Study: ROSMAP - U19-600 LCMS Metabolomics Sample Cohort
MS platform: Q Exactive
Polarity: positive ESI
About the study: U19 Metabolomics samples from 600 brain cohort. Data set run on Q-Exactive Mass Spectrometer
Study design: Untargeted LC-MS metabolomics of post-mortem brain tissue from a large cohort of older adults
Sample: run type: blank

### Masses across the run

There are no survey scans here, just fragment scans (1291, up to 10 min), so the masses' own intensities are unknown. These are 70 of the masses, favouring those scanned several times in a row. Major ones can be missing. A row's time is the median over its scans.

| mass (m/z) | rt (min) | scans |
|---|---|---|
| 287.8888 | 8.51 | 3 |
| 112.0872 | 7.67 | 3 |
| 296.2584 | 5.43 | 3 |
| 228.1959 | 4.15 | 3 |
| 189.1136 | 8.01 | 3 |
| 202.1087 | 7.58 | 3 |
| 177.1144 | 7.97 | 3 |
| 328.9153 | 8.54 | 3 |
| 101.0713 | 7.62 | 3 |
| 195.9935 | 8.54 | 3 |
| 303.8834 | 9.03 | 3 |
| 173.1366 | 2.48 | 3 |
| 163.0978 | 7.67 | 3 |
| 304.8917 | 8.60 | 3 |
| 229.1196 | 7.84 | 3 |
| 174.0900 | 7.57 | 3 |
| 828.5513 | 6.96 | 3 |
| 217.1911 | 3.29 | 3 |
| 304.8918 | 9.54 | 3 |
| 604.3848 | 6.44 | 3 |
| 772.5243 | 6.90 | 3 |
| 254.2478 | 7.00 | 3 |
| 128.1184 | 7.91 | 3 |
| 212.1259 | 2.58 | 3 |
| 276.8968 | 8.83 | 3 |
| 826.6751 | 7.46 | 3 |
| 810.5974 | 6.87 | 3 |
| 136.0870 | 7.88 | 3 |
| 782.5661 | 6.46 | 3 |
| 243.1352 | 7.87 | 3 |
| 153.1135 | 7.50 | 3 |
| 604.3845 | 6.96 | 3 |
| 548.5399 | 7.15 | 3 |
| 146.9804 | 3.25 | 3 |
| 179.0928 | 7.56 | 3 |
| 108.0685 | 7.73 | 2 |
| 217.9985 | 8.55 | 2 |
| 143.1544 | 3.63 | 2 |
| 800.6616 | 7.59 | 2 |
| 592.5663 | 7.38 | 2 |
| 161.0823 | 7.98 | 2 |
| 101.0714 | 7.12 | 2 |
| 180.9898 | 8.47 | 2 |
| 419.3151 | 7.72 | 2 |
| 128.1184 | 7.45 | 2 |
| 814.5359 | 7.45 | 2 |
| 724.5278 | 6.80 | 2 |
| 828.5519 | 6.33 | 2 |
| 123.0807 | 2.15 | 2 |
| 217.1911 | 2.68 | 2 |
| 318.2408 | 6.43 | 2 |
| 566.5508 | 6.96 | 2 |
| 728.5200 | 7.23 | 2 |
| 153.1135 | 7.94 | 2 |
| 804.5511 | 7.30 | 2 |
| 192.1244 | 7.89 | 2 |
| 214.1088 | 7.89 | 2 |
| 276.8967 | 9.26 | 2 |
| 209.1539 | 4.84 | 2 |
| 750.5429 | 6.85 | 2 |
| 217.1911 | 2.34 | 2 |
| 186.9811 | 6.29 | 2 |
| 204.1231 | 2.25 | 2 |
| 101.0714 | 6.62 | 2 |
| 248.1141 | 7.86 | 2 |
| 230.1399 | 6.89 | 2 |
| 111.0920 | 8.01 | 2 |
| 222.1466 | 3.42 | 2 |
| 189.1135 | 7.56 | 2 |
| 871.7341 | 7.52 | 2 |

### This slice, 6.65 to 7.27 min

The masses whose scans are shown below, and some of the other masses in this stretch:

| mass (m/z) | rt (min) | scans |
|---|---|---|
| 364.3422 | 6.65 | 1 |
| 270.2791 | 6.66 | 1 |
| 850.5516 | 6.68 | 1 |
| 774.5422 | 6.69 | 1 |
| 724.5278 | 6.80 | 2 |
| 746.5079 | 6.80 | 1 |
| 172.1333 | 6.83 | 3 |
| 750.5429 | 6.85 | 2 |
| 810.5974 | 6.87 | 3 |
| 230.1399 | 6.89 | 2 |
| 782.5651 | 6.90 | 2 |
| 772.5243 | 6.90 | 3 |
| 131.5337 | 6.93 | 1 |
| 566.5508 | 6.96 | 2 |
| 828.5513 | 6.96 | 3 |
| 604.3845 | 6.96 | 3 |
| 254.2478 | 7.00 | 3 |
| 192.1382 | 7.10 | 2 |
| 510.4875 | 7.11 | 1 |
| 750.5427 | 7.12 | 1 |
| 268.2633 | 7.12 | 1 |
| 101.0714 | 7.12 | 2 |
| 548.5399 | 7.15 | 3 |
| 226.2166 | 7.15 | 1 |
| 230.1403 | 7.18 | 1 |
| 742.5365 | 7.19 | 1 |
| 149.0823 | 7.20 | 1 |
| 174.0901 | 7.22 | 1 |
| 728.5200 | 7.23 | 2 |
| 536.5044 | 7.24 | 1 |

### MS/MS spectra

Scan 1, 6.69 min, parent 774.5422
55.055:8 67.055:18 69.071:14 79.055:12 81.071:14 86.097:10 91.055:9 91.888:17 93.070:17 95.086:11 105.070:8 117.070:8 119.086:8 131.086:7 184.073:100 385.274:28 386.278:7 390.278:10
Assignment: Tentative composition C45H77NO7P+. Another ion of the same compound would help confirm this.
Fragment ions: 55.055 = C4H7+ | 67.055 = C5H7+ | 69.071 = C5H9+ | 79.055 = C6H7+ | 81.071 = C6H9+ | 86.097 = C5H12N+ | 91.055 = C7H7+ | 93.070 = C7H9+ | 95.086 = C7H11+ | 105.070 = C8H9+ | 117.070 = C9H9+ | 119.086 = C9H11+ | 131.086 = C10H11+ | 184.073 = C5H15NO4P+ | 385.274 = C25H37O3+ | 390.278 = C20H41NO4P+

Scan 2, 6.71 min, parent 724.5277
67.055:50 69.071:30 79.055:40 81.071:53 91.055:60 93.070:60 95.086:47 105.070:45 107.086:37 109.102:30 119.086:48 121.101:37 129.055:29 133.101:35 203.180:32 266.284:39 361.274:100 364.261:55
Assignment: Ion formula C41H75NO7P+; adduct and structure open. Likely class: Glycerophospholipids.
Fragment ions: 67.055 = C5H7+ | 69.071 = C5H9+ | 79.055 = C6H7+ | 81.071 = C6H9+ | 91.055 = C7H7+ | 93.070 = C7H9+ | 95.086 = C7H11+ | 105.070 = C8H9+ | 107.086 = C8H11+ | 109.102 = C8H13+ | 119.086 = C9H11+ | 121.101 = C9H13+ | 129.055 = C6H9O3+ | 133.101 = C10H13+ | 203.180 = C15H23+ | 266.284 = C18H36N+ | 361.274 = C23H37O3+ | 364.261 = C18H39NO4P+

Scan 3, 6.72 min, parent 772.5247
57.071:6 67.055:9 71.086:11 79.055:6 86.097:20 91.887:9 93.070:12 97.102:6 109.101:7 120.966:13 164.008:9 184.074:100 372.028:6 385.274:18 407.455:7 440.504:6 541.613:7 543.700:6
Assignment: Ion formula C43H76NNaO7P+; adduct and structure open. Likely class: Glycerophospholipids. Another ion of the same compound would help confirm this.
Fragment ions: 57.071 = C4H9+ | 67.055 = C5H7+ | 71.086 = C5H11+ | 79.055 = C6H7+ | 86.097 = C5H12N+ | 93.070 = C7H9+ | 97.102 = C7H13+ | 109.101 = C8H13+ | 164.008 = C2H8NNaO4P+ | 385.274 = C25H37O3+

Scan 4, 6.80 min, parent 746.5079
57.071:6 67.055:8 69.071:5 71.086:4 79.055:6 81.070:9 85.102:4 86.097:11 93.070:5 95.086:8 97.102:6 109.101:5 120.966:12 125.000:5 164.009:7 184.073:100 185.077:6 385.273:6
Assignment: Tentative composition C43H73NO7P+. Another ion of the same compound would help confirm this.
Fragment ions: 57.071 = C4H9+ | 67.055 = C5H7+ | 69.071 = C5H9+ | 71.086 = C5H11+ | 79.055 = C6H7+ | 81.070 = C6H9+ | 85.102 = C6H13+ | 86.097 = C5H12N+ | 93.070 = C7H9+ | 95.086 = C7H11+ | 97.102 = C7H13+ | 109.101 = C8H13+ | 125.000 = C2H6O4P+ | 184.073 = C5H15NO4P+

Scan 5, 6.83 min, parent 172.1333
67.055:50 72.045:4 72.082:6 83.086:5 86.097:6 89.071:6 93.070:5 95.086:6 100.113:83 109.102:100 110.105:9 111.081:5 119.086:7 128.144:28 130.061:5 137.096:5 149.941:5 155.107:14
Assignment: Ion formula C9H18NO2+; adduct and structure open.
Fragment ions: 67.055 = C5H7+ (C4H11NO2 lost) | 83.086 = C6H11+ (C3H7NO2 lost) | 93.070 = C7H9+ | 95.086 = C7H11+ (C2H7NO2 lost) | 109.102 = C8H13+ (CH5NO2 lost) | 111.081 = C7H11O+ (C2H7NO lost) | 119.086 = C9H11+ (2 H2O + NH3 lost) | 137.096 = C9H13O+ (H2O + NH3 lost) | 155.107 = C9H15O2+ (NH3 lost)

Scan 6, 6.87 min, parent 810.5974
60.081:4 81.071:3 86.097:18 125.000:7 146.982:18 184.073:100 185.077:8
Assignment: Likely formula C46H84NO8P ([M+H]+, ion C46H85NO8P+). Likely class: Glycerophospholipids.
Fragment ions: 60.081 = C3H10N+ | 86.097 = C5H12N+ | 125.000 = C2H6O4P+ | 184.073 = C5H15NO4P+

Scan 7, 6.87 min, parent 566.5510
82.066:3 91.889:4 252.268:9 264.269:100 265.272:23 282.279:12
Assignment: The fragments point to ceramide: Cer 18:1;O2/18:0, C36H71NO3, [M+H]+.
Fragment ions: 264.269 = C18H34N+ | 282.279 = C18H36NO+

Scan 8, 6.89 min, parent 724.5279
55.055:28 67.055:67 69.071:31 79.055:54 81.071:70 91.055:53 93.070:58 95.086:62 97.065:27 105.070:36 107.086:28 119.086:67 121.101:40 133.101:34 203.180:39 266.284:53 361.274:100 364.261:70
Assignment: Ion formula C41H75NO7P+; adduct and structure open. Likely class: Glycerophospholipids.
Fragment ions: 55.055 = C4H7+ | 67.055 = C5H7+ | 69.071 = C5H9+ | 79.055 = C6H7+ | 81.071 = C6H9+ | 91.055 = C7H7+ | 93.070 = C7H9+ | 95.086 = C7H11+ | 97.065 = C6H9O+ | 105.070 = C8H9+ | 107.086 = C8H11+ | 119.086 = C9H11+ | 121.101 = C9H13+ | 133.101 = C10H13+ | 203.180 = C15H23+ | 266.284 = C18H36N+ | 361.274 = C23H37O3+ | 364.261 = C18H39NO4P+

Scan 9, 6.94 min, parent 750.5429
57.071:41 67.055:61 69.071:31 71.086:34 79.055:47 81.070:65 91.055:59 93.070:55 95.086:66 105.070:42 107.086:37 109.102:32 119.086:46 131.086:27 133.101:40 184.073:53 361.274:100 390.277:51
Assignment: Ion formula C43H77NO7P+; adduct and structure open. Likely class: Glycerophospholipids.
Fragment ions: 57.071 = C4H9+ | 67.055 = C5H7+ | 69.071 = C5H9+ | 71.086 = C5H11+ | 79.055 = C6H7+ | 81.070 = C6H9+ | 91.055 = C7H7+ | 93.070 = C7H9+ | 95.086 = C7H11+ | 105.070 = C8H9+ | 107.086 = C8H11+ | 109.102 = C8H13+ | 119.086 = C9H11+ | 131.086 = C10H11+ | 133.101 = C10H13+ | 184.073 = C5H15NO4P+ | 361.274 = C23H37O3+ | 390.277 = C20H41NO4P+

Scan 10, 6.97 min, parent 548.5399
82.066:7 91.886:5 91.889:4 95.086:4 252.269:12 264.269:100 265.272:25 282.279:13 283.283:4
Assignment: Lipid: Cer 18:1;O2/18:0 (C36H71NO3, [M+H-H2O]+). Double-bond positions are not determined.
Fragment ions: 82.066 = C5H8N+ | 252.269 = C17H34N+ | 264.269 = C18H34N+ | 282.279 = C18H36NO+

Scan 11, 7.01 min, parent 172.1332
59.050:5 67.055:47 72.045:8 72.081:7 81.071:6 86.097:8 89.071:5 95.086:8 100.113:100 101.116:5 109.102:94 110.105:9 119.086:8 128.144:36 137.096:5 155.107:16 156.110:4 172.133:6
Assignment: Ion formula C9H18NO2+; adduct and structure open.
Fragment ions: 59.050 = C3H7O+ (C6H11NO lost) | 67.055 = C5H7+ (C4H11NO2 lost) | 81.071 = C6H9+ (C3H9NO2 lost) | 95.086 = C7H11+ (C2H7NO2 lost) | 109.102 = C8H13+ (CH5NO2 lost) | 119.086 = C9H11+ (2 H2O + NH3 lost) | 137.096 = C9H13O+ (H2O + NH3 lost) | 155.107 = C9H15O2+ (NH3 lost) | 172.133 = C9H18NO2+ precursor

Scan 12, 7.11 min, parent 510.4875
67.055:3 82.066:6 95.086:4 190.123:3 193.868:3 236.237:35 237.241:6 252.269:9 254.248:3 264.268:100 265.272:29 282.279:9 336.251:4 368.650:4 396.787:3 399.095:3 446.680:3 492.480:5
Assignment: Level 3: Cer 32:1;O2 | C32H63NO3 | [M+H]+.
Fragment ions: 82.066 = C5H8N+ | 236.237 = C16H30N+ | 252.269 = C17H34N+ | 264.268 = C18H34N+ | 492.480 = C32H62NO2+ (H2O lost)

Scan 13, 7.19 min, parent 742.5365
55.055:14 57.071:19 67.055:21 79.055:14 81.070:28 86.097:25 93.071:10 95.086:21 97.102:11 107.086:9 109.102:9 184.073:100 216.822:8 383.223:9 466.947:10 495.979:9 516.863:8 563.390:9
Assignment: Ion formula C39H78NNaO8P+; adduct and structure open. Likely class: Glycerophospholipids. Another ion of the same compound would help confirm this.
Fragment ions: 55.055 = C4H7+ | 57.071 = C4H9+ | 67.055 = C5H7+ | 79.055 = C6H7+ | 81.070 = C6H9+ | 86.097 = C5H12N+ | 93.071 = C7H9+ | 95.086 = C7H11+ | 97.102 = C7H13+ | 107.086 = C8H11+ | 109.102 = C8H13+

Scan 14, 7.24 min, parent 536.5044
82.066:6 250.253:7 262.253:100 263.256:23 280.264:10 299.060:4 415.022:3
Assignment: Likely formula C34H65NO3 ([M+H]+, ion C34H66NO3+).
Fragment ions: 82.066 = C5H8N+ | 250.253 = C17H32N+ | 262.253 = C18H32N+ | 280.264 = C18H34NO+

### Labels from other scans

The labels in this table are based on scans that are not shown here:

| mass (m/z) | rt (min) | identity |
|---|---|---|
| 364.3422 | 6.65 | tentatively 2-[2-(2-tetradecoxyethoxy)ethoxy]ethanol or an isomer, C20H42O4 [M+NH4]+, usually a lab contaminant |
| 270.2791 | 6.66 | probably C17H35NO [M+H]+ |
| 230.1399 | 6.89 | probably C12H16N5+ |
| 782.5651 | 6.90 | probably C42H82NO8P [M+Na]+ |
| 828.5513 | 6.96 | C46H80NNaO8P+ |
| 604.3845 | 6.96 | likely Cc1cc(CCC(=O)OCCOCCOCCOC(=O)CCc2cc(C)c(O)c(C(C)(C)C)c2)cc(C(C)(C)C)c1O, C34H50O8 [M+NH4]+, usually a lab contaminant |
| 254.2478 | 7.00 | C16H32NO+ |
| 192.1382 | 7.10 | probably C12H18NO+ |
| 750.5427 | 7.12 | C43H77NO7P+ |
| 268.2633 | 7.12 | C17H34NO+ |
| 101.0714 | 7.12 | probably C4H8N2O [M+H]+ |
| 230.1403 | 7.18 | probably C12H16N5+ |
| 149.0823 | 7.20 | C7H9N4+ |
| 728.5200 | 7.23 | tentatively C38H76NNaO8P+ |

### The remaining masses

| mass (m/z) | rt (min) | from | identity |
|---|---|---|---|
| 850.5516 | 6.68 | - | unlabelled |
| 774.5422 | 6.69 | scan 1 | tentatively C45H77NO7P+ |
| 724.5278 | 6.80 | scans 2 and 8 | C41H75NO7P+ |
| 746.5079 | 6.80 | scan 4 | tentatively C43H73NO7P+ |
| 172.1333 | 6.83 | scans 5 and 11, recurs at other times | C9H18NO2+ (perhaps background, or a peak's tail) |
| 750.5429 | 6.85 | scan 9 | C43H77NO7P+ |
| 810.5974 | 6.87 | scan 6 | probably C46H84NO8P [M+H]+ |
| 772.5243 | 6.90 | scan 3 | probably C43H76NNaO7P+ |
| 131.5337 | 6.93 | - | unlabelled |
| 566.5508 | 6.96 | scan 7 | Cer 18:1;O2/18:0, C36H71NO3 [M+H]+ |
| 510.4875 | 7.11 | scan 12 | Cer 32:1;O2, C32H63NO3 [M+H]+ |
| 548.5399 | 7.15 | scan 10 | Cer 18:1;O2/18:0, C36H71NO3 [M+H-H2O]+ |
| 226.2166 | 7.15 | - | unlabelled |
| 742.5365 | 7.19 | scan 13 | probably C39H78NNaO8P+ |
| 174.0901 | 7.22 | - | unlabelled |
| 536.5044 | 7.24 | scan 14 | probably C34H65NO3 [M+H]+ |